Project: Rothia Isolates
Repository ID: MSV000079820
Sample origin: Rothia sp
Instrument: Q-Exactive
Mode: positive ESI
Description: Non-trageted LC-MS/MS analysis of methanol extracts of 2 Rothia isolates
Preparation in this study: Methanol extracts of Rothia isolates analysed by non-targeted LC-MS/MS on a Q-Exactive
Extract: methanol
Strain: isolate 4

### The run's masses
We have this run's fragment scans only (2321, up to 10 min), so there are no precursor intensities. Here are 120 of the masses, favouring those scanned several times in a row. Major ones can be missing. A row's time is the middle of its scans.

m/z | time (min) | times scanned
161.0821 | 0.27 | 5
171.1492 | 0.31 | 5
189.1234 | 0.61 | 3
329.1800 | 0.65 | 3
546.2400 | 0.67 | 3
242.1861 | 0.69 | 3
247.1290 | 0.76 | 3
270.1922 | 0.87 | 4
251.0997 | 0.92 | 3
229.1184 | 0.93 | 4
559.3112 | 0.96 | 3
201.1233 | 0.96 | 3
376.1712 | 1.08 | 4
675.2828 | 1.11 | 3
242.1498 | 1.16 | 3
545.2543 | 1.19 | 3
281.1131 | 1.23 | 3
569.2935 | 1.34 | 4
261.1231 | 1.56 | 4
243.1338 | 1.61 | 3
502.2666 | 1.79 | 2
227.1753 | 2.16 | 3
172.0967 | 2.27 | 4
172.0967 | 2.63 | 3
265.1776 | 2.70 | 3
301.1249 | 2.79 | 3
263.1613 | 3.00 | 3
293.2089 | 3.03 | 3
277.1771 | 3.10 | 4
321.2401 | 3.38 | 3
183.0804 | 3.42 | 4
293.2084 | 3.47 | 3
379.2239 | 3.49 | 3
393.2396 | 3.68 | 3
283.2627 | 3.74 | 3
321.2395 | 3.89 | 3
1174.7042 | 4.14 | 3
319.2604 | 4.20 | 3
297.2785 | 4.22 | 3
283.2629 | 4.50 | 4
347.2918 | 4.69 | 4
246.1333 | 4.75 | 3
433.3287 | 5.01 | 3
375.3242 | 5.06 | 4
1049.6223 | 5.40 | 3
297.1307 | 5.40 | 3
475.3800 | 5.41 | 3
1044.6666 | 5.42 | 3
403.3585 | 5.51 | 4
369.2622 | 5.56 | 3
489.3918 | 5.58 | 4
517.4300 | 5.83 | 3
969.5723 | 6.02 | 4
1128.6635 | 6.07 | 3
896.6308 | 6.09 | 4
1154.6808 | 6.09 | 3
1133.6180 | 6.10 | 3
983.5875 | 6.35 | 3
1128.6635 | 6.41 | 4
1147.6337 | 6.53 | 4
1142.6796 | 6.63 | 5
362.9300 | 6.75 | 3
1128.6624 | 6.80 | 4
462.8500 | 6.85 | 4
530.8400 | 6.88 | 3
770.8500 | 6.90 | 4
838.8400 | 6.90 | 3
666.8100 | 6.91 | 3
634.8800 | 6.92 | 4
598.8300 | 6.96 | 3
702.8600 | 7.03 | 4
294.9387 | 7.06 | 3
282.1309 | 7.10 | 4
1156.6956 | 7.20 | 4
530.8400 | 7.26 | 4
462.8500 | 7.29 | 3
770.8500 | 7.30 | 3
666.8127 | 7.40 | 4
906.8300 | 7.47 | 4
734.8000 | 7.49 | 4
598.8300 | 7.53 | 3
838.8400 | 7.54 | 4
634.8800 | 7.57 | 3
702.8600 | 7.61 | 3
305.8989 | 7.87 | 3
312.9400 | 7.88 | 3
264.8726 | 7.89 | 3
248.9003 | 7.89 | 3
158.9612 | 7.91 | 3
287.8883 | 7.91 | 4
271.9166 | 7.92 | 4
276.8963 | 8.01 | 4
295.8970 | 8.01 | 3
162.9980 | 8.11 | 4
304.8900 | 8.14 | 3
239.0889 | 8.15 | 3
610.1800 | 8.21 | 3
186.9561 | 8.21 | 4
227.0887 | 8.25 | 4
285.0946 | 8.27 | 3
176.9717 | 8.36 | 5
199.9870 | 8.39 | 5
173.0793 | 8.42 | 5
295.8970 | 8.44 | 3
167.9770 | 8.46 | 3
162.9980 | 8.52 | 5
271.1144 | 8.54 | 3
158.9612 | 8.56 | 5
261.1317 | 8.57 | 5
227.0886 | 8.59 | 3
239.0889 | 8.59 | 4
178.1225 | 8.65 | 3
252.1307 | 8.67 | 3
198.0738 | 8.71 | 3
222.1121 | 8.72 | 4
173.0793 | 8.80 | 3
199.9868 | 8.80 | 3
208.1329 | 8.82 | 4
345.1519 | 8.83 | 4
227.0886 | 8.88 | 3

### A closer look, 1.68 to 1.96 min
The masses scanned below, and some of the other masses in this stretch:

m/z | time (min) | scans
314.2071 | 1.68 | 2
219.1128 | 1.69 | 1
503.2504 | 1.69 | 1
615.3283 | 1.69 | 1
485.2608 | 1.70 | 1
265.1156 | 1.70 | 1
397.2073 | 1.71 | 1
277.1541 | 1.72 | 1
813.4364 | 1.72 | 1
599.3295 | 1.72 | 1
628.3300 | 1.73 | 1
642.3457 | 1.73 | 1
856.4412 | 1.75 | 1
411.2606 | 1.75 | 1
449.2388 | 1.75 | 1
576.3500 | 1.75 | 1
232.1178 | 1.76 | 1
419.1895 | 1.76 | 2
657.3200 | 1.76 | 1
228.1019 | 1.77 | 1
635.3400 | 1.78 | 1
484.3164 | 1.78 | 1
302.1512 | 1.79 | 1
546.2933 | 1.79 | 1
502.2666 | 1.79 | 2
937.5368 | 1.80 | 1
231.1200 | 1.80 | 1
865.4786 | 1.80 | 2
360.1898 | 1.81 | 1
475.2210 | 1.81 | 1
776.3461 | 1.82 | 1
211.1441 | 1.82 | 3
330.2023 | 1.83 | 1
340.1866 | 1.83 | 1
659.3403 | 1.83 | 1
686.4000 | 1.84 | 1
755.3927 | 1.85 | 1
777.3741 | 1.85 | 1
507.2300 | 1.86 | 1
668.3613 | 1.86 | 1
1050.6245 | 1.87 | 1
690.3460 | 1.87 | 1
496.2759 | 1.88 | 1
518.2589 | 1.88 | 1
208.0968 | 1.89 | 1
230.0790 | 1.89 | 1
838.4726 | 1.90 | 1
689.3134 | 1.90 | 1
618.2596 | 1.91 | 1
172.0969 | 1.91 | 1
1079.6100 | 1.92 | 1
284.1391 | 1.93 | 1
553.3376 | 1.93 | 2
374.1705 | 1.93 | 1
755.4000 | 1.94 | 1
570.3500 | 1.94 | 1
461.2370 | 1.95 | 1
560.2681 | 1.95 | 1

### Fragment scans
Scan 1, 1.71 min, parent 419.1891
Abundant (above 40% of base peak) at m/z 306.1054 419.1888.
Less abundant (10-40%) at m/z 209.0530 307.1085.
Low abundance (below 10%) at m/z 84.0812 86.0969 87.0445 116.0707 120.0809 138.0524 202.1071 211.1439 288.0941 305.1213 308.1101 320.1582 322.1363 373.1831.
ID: Likely formula C18H28N4O6 ([M+Na]+, ion C18H28N4NaO6+).
Peak assignments:
  419.1888 precursor
  306.1054 C12H17N3NaO5+
  209.0530 C7H10N2NaO4+
  87.0445 C4H7O2+
  86.0969 C5H12N+
Candidates for C18H28N4O6 [M+Na]+, with the chance of each:
  CCC(C)C(NC(=O)C1CCCN1C(=O)CNC(=O)C1CCC(=O)N1)C(=O)O (in silico) (0.10)
  CC(C)CC(NC(=O)C1CCCN1C(=O)CNC(=O)C1CCC(=O)N1)C(=O)O (in silico) (0.04)
  not listed (0.86)

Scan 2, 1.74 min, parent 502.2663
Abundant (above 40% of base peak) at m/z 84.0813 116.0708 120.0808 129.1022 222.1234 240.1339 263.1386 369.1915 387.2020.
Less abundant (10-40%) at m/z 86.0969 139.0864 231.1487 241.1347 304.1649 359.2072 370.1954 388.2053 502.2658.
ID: Likely formula C25H35N5O6 ([M+H]+, ion C25H36N5O6+).
Peak assignments:
  502.2658 precursor
  387.2020 C20H27N4O4+
  369.1915 C20H25N4O3+
  359.2072 C19H27N4O3+
  304.1649 C16H22N3O3+
  263.1386 C14H19N2O3+
  240.1339 C11H18N3O3+
  231.1487 C14H19N2O+
  222.1234 C11H16N3O2+
  139.0864 C7H11N2O+
  129.1022 C6H13N2O+
  120.0808 C8H10N+
  116.0708 C5H10NO2+
  86.0969 C5H12N+
  84.0813 C5H10N+
Candidates for C25H35N5O6 [M+H]+, with the chance of each:
  NCCCCC(NC(=O)C1CCC(=O)N1)C(=O)NC(Cc1ccccc1)C(=O)N1CCCC1C(=O)O (in silico) (0.20)
  not listed (0.80)

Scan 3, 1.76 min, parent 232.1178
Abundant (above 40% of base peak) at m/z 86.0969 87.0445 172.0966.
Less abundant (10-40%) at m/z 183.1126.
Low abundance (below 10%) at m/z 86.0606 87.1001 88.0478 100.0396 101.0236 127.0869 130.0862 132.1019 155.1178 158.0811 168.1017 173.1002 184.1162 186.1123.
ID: Likely formula C10H17NO5 ([M+H]+, ion C10H18NO5+). Class: Carboxylic acids and derivatives.
Peak assignments:
  172.0966 C8H14NO3+ (loss of C2H4O2)
  132.1019 C6H14NO2+
  130.0862 C6H12NO2+
  87.0445 C4H7O2+
  86.0969 C5H12N+
  86.0606 C4H8NO+
Candidates for C10H17NO5 [M+H]+, with the chance of each:
  2-[acetyl(2-acetyloxyethyl)amino]ethyl acetate, CC(=O)OCCN(CCOC(C)=O)C(C)=O (0.31)
  not listed (0.69)

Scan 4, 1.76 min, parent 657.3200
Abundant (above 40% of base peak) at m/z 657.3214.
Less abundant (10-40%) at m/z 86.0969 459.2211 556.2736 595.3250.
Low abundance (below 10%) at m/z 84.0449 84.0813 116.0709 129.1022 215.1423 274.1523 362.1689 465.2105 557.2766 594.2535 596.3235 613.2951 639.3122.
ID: Likely formula C30H46N6O9 ([M+Na]+, ion C30H46N6NaO9+).
Peak assignments:
  657.3214 precursor
  639.3122 C30H44N6NaO8+ (loss of H2O)
  613.2951 C28H42N6NaO8+ (loss of C2H4O)
  556.2736 C26H39N5NaO7+
  362.1689 C16H25N3NaO5+
  274.1523 C13H21N3NaO2+
  215.1423 C15H19O+
  129.1022 C6H13N2O+
  116.0709 C5H10NO2+
  86.0969 C5H12N+
  84.0813 C5H10N+
  84.0449 C4H6NO+
Candidates for C30H46N6O9 [M+Na]+, with the chance of each:
  CCC(C)C(NC(=O)C1CCCN1C(=O)C1CCC(=O)N1)C(=O)N1CCCC1C(=O)N1CCCC1C(=O)NC(C(=O)O)C(C)O (in silico) (0.07)
  CC(C)CC(NC(=O)C1CCCN1C(=O)C1CCC(=O)N1)C(=O)N1CCCC1C(=O)N1CCCC1C(=O)NC(C(=O)O)C(C)O (in silico) (0.05)
  not listed (0.88)

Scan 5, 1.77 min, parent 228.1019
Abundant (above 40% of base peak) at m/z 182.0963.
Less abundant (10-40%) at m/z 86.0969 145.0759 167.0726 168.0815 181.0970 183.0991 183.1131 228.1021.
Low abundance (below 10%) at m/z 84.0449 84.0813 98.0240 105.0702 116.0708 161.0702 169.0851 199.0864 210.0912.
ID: Composition C14H14NO2+; not identified further. Another ion of the same compound would help confirm this.
Peak assignments:
  228.1021 precursor
  210.0912 C14H12NO+ (loss of H2O)
  182.0963 C13H12N+ (loss of CH2O2)
  168.0815 C12H10N+ (loss of C2H4O2)
  167.0726 C12H9N+•
  98.0240 C4H4NO2+
  84.0449 C4H6NO+

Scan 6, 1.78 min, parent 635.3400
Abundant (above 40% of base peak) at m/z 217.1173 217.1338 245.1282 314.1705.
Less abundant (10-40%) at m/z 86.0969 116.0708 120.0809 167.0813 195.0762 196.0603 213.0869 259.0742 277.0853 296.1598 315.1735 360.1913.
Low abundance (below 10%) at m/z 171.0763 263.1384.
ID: Elutes with scan 4, and the two masses fit one molecule, C30H46N6O9, as [M+Na]+ there and [M+H]+ here. The ion is then C30H47N6O9+.
Peak assignments:
  360.1913 C19H26N3O4+
  314.1705 C14H24N3O5+
  296.1598 C14H22N3O4+
  277.0853 C18H13O3+
  263.1384 C14H19N2O3+
  259.0742 C16H9N3O+•
  245.1282 C14H17N2O2+
  217.1338 C13H17N2O+
  213.0869 C9H13N2O4+
  196.0603 C9H10NO4+
  195.0762 C9H11N2O3+
  171.0763 C7H11N2O3+
  167.0813 C8H11N2O2+
  120.0809 C8H10N+
  116.0708 C5H10NO2+
  86.0969 C5H12N+
Candidates for C30H46N6O9 [M+H]+, with the chance of each:
  CC(C)CC(NC(=O)C1CCCN1C(=O)C1CCC(=O)N1)C(=O)N1CCCC1C(=O)N1CCCC1C(=O)NC(C(=O)O)C(C)O (in silico) (0.10)
  CCC(C)C(NC(=O)C1CCCN1C(=O)C1CCC(=O)N1)C(=O)N1CCCC1C(=O)N1CCCC1C(=O)NC(C(=O)O)C(C)O (in silico) (0.03)
  not listed (0.87)

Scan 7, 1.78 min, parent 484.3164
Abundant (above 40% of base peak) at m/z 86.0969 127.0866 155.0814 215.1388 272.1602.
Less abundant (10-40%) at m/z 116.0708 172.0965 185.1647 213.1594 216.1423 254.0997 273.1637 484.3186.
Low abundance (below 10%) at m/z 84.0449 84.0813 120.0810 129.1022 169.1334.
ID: Tentative formulas, best first: C28H42N3O4+ 0.72. Top candidate: [M+H]+ of C28H41N3O4. Assuming C28H42N3O4+: assigned ions: 272.1602 C12H22N3O4+, 215.1388 C10H19N2O3+, 213.1594 C11H21N2O2+, 185.1647 C10H21N2O+, 172.0965 C8H14NO3+, 169.1334 C9H17N2O+, 155.0814 C7H11N2O2+, 129.1022 C6H13N2O+, 127.0866 C6H11N2O+, 120.0810 C8H10N+, 116.0708 C5H10NO2+, 86.0969 C5H12N+, 84.0813 C5H10N+, 84.0449 C4H6NO+. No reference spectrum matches.

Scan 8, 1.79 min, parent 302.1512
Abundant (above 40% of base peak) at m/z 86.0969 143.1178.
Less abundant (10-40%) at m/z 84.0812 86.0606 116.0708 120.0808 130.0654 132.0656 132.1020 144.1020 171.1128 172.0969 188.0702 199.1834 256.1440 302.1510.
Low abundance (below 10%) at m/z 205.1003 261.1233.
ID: Tentative composition C16H20N3O3+. Another ion of the same compound would help confirm this.
Peak assignments:
  302.1510 precursor
  261.1233 C14H17N2O3+ (loss of C2H3N)
  256.1440 C15H18N3O+ (loss of CH2O2)
  188.0702 C11H10NO2+
  172.0969 C8H14NO3+
  171.1128 C8H15N2O2+
  144.1020 C7H14NO2+
  143.1178 C7H15N2O+
  132.1020 C6H14NO2+
  132.0656 C5H10NO3+
  130.0654 C9H8N+
  120.0808 C8H10N+
  116.0708 C5H10NO2+
  86.0969 C5H12N+
  86.0606 C4H8NO+
  84.0812 C5H10N+

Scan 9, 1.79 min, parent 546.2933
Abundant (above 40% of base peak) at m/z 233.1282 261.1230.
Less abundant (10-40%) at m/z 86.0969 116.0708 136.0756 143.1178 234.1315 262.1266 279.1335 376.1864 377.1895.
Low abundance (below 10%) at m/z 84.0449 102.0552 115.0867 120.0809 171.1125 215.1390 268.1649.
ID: Tentatively CC(N)C(=O)NC(C(=O)N1CCCC1C(=O)NC(Cc1ccc(O)cc1)C(=O)N1CCCC1C(=O)O)C(C)C or a related isomer (C27H39N5O7, [M+H]+). Class: Polypeptides.
Peak assignments:
  376.1864 C19H26N3O5+
  279.1335 C14H19N2O4+
  261.1230 C14H17N2O3+
  233.1282 C13H17N2O2+
  215.1390 C10H19N2O3+
  171.1125 C8H15N2O2+
  143.1178 C7H15N2O+
  136.0756 C8H10NO+
  116.0708 C5H10NO2+
  115.0867 C5H11N2O+
  86.0969 C5H12N+
  84.0449 C4H6NO+

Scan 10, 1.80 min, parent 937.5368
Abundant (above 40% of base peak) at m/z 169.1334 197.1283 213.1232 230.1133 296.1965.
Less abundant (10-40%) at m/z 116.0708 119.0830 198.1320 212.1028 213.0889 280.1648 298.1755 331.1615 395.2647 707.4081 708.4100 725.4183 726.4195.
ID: Tentative composition C43H73N10O13+.
Peak assignments:
  298.1755 C14H24N3O4+
  296.1965 C15H26N3O3+
  280.1648 C14H22N3O3+
  230.1133 C9H16N3O4+
  213.1232 C10H17N2O3+
  213.0889 C10H9N6+
  212.1028 C9H14N3O3+
  197.1283 C10H17N2O2+
  169.1334 C9H17N2O+
  116.0708 C5H10NO2+

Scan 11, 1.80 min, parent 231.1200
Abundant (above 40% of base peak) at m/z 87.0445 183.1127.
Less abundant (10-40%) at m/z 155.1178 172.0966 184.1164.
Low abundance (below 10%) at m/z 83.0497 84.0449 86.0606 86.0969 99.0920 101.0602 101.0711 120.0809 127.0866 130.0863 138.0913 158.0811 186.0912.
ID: Low-mass fragments fit 172.0966 C8H14NO3+, 155.1178 C8H15N2O+, 127.0866 C6H11N2O+, 120.0809 C8H10N+. No formula scored well. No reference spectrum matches.

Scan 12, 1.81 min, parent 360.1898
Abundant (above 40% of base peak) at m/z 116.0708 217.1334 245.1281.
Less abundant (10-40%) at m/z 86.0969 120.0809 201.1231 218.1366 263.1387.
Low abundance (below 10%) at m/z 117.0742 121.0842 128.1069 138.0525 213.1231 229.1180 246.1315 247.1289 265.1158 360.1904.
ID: Composition C19H26N3O4+; not identified further. Possibly formed in the source.
Peak assignments:
  360.1904 precursor
  263.1387 C14H19N2O3+ (loss of C5H7NO)
  245.1281 C14H17N2O2+
  217.1334 C13H17N2O+
  213.1231 C10H17N2O3+
  201.1231 C9H17N2O3+
  120.0809 C8H10N+
  116.0708 C5H10NO2+
  86.0969 C5H12N+

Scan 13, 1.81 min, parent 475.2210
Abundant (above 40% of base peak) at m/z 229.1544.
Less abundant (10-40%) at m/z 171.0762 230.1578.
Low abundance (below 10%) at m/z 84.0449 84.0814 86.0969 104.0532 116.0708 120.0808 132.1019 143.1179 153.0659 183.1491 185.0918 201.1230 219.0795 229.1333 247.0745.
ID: Composition C20H35N4O7S+; not identified further.
Peak assignments:
  229.1544 C11H21N2O3+
  229.1333 C14H17N2O+
  183.1491 C10H19N2O+
  171.0762 C7H11N2O3+
  116.0708 C5H10NO2+
  86.0969 C5H12N+

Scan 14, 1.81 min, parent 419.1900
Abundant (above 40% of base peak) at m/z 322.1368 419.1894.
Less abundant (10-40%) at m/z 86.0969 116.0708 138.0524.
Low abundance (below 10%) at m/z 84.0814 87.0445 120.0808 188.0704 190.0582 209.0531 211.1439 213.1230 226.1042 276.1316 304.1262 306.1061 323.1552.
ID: Likely formula C18H28N4O6 ([M+Na]+, ion C18H28N4NaO6+).
Peak assignments:
  419.1894 precursor
  322.1368 C13H21N3NaO5+ (loss of C5H7NO)
  306.1061 C12H17N3NaO5+
  304.1262 C13H19N3NaO4+
  276.1316 C12H19N3NaO3+
  213.1230 C10H17N2O3+
  211.1439 C11H19N2O2+
  209.0531 C7H10N2NaO4+
  190.0582 C7H9N3NaO2+
  188.0704 C11H10NO2+
  138.0524 C5H9NNaO2+
  120.0808 C8H10N+
  116.0708 C5H10NO2+
  87.0445 C4H7O2+
  86.0969 C5H12N+
  84.0814 C5H10N+

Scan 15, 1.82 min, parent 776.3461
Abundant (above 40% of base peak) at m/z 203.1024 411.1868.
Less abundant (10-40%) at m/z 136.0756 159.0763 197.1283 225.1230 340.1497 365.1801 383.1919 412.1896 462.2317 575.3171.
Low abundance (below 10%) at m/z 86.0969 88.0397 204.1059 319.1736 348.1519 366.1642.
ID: Likely formula C35H49N7O13 ([M+H]+, ion C35H50N7O13+).
Peak assignments:
  365.1801 C16H29O9+
  348.1519 C12H22N5O7+
  340.1497 C15H22N3O6+
  225.1230 C11H17N2O3+
  203.1024 C8H15N2O4+
  197.1283 C10H17N2O2+
  159.0763 C6H11N2O3+
  136.0756 C8H10NO+
  88.0397 C3H6NO2+
  86.0969 C5H12N+
Candidates for C35H49N7O13 [M+H]+, with the chance of each:
  CC(C)CC(NC(=O)C1CCC(=O)N1)C(=O)NC(CC(=O)O)C(=O)NC(C)C(=O)NC(Cc1ccc(O)cc1)C(=O)N1CCCC1C(=O)NC(CO)C(=O)O (in silico) (0.10)
  not listed (0.90)

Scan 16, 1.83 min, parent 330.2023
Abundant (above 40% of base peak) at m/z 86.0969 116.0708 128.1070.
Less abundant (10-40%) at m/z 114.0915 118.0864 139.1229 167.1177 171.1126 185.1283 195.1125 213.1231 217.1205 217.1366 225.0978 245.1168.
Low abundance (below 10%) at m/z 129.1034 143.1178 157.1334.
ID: Likely formula C15H27N3O5 ([M+H]+, ion C15H28N3O5+).
Peak assignments:
  217.1205 C12H15N3O+•
  213.1231 C10H17N2O3+
  195.1125 C10H15N2O2+
  185.1283 C9H17N2O2+
  171.1126 C8H15N2O2+
  167.1177 C9H15N2O+
  157.1334 C8H17N2O+
  143.1178 C7H15N2O+
  139.1229 C8H15N2+
  128.1070 C7H14NO+
  118.0864 C5H12NO2+
  116.0708 C5H10NO2+
  114.0915 C6H12NO+
  86.0969 C5H12N+

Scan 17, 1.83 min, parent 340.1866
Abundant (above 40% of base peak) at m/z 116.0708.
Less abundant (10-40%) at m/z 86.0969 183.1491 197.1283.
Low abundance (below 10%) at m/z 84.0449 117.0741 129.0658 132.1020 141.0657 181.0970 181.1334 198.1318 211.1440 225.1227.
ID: Tentatively CCC(C)C(NC(=O)C1CCC(=O)N1)C(=O)N1CCCC1C(=O)O or a related isomer (C16H25N3O5, [M+H]+).
Peak assignments:
  211.1440 C11H19N2O2+
  197.1283 C10H17N2O2+
  183.1491 C10H19N2O+
  116.0708 C5H10NO2+
  86.0969 C5H12N+
  84.0449 C4H6NO+

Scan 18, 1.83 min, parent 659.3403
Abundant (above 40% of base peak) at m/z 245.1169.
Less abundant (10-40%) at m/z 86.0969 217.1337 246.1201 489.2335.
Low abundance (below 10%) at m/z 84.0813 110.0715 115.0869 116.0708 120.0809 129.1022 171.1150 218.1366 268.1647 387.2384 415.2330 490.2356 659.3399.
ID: Likely formula C32H46N6O9 ([M+H]+, ion C32H47N6O9+). A better scan would help confirm this.
Peak assignments:
  659.3399 precursor
  489.2335 C24H33N4O7+
  268.1647 C13H22N3O3+
  245.1169 C15H17O3+
  217.1337 C13H17N2O+
  120.0809 C8H10N+
  116.0708 C5H10NO2+
  86.0969 C5H12N+
Candidates for C32H46N6O9 [M+H]+, with the chance of each:
  CC(N)C(=O)N1CCCC1C(=O)NC(Cc1ccccc1)C(=O)N1CCCC1C(=O)NC(CCC(=O)O)C(=O)NC(C(=O)O)C(C)C (in silico) (0.17)
  not listed (0.83)

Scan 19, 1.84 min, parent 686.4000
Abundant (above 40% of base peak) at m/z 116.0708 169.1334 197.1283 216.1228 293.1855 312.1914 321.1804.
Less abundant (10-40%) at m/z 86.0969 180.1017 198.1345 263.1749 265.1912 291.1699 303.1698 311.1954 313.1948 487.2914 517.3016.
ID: Low-mass fragments fit 169.1334 C9H17N2O+, 116.0708 C5H10NO2+, 86.0969 C5H12N+. Often a marker: 86.0969 (leucine or isoleucine immonium); isomers are possible. Tentative formulas, best first: C35H57N3NaO9+ 0.36. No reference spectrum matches.

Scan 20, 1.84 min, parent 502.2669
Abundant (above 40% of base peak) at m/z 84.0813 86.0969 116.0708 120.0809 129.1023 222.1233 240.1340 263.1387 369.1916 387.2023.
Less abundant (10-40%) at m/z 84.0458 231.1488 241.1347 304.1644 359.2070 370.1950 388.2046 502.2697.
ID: Likely formula C25H35N5O6 ([M+H]+, ion C25H36N5O6+).
Peak assignments:
  502.2697 precursor
  387.2023 C20H27N4O4+
  369.1916 C20H25N4O3+
  359.2070 C19H27N4O3+
  304.1644 C16H22N3O3+
  263.1387 C14H19N2O3+
  240.1340 C11H18N3O3+
  231.1488 C14H19N2O+
  222.1233 C11H16N3O2+
  129.1023 C6H13N2O+
  120.0809 C8H10N+
  116.0708 C5H10NO2+
  86.0969 C5H12N+
  84.0813 C5H10N+
Candidates for C25H35N5O6 [M+H]+, with the chance of each:
  NCCCCC(NC(=O)C1CCC(=O)N1)C(=O)NC(Cc1ccccc1)C(=O)N1CCCC1C(=O)O (in silico) (0.20)
  not listed (0.80)

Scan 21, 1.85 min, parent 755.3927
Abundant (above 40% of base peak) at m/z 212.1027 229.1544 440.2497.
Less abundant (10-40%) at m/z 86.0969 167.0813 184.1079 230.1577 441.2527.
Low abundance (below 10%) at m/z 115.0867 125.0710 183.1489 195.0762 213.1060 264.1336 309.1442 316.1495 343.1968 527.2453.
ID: Likely formula C33H54N8O12 ([M+H]+, ion C33H55N8O12+).
Peak assignments:
  527.2453 C22H35N6O9+
  309.1442 C15H21N2O5+
  229.1544 C11H21N2O3+
  212.1027 C9H14N3O3+
  195.0762 C9H11N2O3+
  184.1079 C8H14N3O2+
  167.0813 C8H11N2O2+
  86.0969 C5H12N+

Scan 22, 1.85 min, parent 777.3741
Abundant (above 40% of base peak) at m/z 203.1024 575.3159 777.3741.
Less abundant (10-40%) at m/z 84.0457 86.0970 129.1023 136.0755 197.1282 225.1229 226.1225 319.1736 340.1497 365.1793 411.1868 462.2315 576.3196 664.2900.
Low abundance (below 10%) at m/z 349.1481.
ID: Comes out with scan 21, and the two masses fit one molecule, C33H54N8O12, as [M+H]+ there and [M+Na]+ here. That would make the ion C33H54N8NaO12+.
Peak assignments:
  777.3741 precursor
  664.2900 C27H43N7NaO11+
  226.1225 C15H16NO+
  225.1229 C11H17N2O3+
  197.1282 C10H17N2O2+
  136.0755 C8H10NO+
  129.1023 C6H13N2O+
  86.0970 C5H12N+

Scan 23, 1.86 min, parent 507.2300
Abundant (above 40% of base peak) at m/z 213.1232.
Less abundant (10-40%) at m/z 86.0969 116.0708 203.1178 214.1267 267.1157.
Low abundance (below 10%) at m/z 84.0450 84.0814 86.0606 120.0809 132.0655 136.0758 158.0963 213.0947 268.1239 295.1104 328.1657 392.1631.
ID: Low-mass fragments fit 120.0809 C8H10N+, 116.0708 C5H10NO2+, 86.0969 C5H12N+. Tentative formulas, best first: C29H35N2O4S+ 0.12. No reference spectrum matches.

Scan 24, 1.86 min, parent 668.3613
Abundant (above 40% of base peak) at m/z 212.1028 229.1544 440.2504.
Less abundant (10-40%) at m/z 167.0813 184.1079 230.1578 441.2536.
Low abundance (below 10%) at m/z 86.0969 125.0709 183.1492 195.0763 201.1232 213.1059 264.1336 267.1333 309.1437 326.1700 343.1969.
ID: Likely formula C30H49N7O10 ([M+H]+, ion C30H50N7O10+). Class: Peptidomimetics.
Peak assignments:
  309.1437 C15H21N2O5+
  229.1544 C11H21N2O3+
  212.1028 C9H14N3O3+
  201.1232 C9H17N2O3+
  195.0763 C9H11N2O3+
  184.1079 C8H14N3O2+
  167.0813 C8H11N2O2+
  86.0969 C5H12N+

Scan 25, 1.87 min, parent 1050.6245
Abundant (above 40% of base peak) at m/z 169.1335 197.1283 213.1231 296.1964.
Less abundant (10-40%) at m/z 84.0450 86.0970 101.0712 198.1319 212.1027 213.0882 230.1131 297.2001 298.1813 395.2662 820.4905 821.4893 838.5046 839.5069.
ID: Low-mass fragments fit 169.1335 C9H17N2O+, 101.0712 C4H9N2O+, 86.0970 C5H12N+, 84.0450 C4H6NO+. Often a marker: 86.0970 (leucine or isoleucine immonium), 84.0450 (glutamate or glutamine fragment); isomers are possible. No formula scored well. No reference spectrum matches.

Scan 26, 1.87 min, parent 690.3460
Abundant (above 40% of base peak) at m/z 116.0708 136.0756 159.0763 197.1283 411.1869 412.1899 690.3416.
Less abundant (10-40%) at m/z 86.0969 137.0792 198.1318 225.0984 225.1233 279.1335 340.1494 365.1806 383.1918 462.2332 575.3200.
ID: Likely formula C30H49N7O10 ([M+Na]+, ion C30H49N7NaO10+). Another ion of the same compound would help confirm this.
Peak assignments:
  690.3416 precursor
  575.3200 C28H43N6O7+
  411.1869 C18H27N4O7+
  225.1233 C11H17N2O3+
  225.0984 C9H13N4O3+
  197.1283 C10H17N2O2+
  159.0763 C6H11N2O3+
  136.0756 C8H10NO+
  116.0708 C5H10NO2+
  86.0969 C5H12N+

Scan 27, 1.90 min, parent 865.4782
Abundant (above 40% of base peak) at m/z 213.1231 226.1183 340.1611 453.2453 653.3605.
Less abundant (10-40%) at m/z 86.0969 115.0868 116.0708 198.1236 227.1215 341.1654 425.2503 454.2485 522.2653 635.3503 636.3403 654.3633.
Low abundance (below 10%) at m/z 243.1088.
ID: Tentative composition C39H65N10O12+.
Peak assignments:
  243.1088 C9H15N4O4+
  226.1183 C10H16N3O3+
  213.1231 C10H17N2O3+
  198.1236 C9H16N3O2+
  116.0708 C5H10NO2+
  115.0868 C5H11N2O+
  86.0969 C5H12N+

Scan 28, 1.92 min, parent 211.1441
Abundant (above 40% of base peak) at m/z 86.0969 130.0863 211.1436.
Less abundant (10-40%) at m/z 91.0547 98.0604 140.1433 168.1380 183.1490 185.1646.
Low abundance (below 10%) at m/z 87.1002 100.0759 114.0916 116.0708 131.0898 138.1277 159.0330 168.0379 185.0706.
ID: Tentative composition C11H19N2O2+. Class: Carboxylic acids and derivatives.
Peak assignments:
  211.1436 precursor
  183.1490 C10H19N2O+ (loss of CO)
  168.1380 C10H18NO+ (loss of HNCO)
  140.1433 C9H18N+ (loss of C2HNO2)
  138.1277 C9H16N+ (loss of C2H3NO2)
  130.0863 C6H12NO2+ (loss of C5H7N)
  116.0708 C5H10NO2+ (loss of C6H9N)
  114.0916 C6H12NO+ (loss of C5H7NO)
  100.0759 C5H10NO+
  98.0604 C5H8NO+
  91.0547 C7H7+
  86.0969 C5H12N+

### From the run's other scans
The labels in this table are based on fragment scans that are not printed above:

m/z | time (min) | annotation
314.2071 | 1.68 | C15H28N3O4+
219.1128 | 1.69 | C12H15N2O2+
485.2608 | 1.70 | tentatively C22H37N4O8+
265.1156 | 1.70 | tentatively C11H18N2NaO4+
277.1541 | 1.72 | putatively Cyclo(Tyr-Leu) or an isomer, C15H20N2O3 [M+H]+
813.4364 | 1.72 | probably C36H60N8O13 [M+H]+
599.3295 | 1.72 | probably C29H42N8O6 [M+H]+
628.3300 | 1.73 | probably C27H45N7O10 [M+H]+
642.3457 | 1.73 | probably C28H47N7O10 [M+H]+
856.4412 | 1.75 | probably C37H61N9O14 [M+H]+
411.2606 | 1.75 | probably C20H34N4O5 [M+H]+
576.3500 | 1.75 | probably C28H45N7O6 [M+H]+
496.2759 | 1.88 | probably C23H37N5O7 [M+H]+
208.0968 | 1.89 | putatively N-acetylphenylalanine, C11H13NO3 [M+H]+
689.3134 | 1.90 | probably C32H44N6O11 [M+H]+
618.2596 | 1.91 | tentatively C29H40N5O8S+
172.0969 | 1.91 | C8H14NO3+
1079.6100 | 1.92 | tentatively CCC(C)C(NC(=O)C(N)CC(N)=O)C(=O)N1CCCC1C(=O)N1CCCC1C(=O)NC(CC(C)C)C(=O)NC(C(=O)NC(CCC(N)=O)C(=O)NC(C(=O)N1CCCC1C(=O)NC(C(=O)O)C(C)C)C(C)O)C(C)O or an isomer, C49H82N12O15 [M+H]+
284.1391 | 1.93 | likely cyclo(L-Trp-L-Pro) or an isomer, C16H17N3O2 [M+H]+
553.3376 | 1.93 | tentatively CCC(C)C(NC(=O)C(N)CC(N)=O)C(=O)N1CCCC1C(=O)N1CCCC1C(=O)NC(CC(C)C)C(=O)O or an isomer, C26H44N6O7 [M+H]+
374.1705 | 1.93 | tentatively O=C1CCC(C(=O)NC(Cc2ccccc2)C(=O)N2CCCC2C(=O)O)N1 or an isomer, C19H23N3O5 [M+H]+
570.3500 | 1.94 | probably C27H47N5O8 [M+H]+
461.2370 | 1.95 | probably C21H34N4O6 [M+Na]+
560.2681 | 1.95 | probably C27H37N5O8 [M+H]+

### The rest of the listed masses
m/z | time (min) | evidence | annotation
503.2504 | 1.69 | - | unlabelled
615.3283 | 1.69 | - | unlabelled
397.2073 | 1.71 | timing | probably [M+H]+ of the molecule that gives 419.1895 (C18H28N4O6)
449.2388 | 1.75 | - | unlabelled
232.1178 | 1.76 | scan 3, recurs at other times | probably C10H17NO5 [M+H]+ (perhaps background, or a peak's tail)
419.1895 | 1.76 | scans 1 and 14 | probably C18H28N4O6 [M+Na]+
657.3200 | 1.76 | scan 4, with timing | probably [M+Na]+ of the molecule that gives 635.3400 (C30H46N6O9)
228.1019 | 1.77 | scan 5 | probably C14H14NO2+
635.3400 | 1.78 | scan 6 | probably C30H46N6O9 [M+H]+
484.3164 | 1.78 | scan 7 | unlabelled
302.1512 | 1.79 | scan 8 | tentatively C16H20N3O3+
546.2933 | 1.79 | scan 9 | tentatively CC(N)C(=O)NC(C(=O)N1CCCC1C(=O)NC(Cc1ccc(O)cc1)C(=O)N1CCCC1C(=O)O)C(C)C or an isomer, C27H39N5O7 [M+H]+
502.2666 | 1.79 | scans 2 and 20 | probably C25H35N5O6 [M+H]+
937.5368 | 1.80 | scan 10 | tentatively C43H73N10O13+
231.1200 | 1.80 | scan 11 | unlabelled
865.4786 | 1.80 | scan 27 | tentatively C39H65N10O12+
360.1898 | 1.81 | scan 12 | C19H26N3O4+
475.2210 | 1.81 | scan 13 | C20H35N4O7S+
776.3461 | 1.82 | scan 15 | probably C35H49N7O13 [M+H]+
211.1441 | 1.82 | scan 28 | tentatively C11H19N2O2+
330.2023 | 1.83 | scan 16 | probably C15H27N3O5 [M+H]+
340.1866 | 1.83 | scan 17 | tentatively CCC(C)C(NC(=O)C1CCC(=O)N1)C(=O)N1CCCC1C(=O)O or an isomer, C16H25N3O5 [M+H]+
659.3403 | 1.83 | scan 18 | probably C32H46N6O9 [M+H]+
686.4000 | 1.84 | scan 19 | unlabelled
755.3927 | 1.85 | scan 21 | probably C33H54N8O12 [M+H]+
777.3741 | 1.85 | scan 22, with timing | probably [M+Na]+ of the molecule that gives 755.3927 (C33H54N8O12)
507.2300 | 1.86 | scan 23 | unlabelled
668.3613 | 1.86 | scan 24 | probably C30H49N7O10 [M+H]+
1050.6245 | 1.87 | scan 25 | unlabelled
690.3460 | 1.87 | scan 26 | probably C30H49N7O10 [M+Na]+
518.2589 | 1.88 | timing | probably [M+Na]+ of the molecule that gives 496.2759 (C23H37N5O7)
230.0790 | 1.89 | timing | probably [M+Na]+ of the molecule that gives 208.0968 (putatively N-acetylphenylalanine)
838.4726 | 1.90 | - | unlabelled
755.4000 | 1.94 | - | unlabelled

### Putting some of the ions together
- At 1.76 min, 2 masses probably come from one molecule, C18H28N4O6: 419.1895 [M+Na]+ and 397.2073 [M+H]+.
- At 1.78 min, 2 masses probably come from one molecule, C30H46N6O9: 635.3400 [M+H]+ and 657.3200 [M+Na]+.
- At 1.85 min, 2 masses probably come from one molecule, C33H54N8O12: 755.3927 [M+H]+ and 777.3741 [M+Na]+.
- At 1.88 min, 2 masses probably come from one molecule, C23H37N5O7: 496.2759 [M+H]+ and 518.2589 [M+Na]+.
- At 1.89 min, 2 masses probably come from one molecule, putatively N-acetylphenylalanine (C11H13NO3): 208.0968 [M+H]+ and 230.0790 [M+Na]+.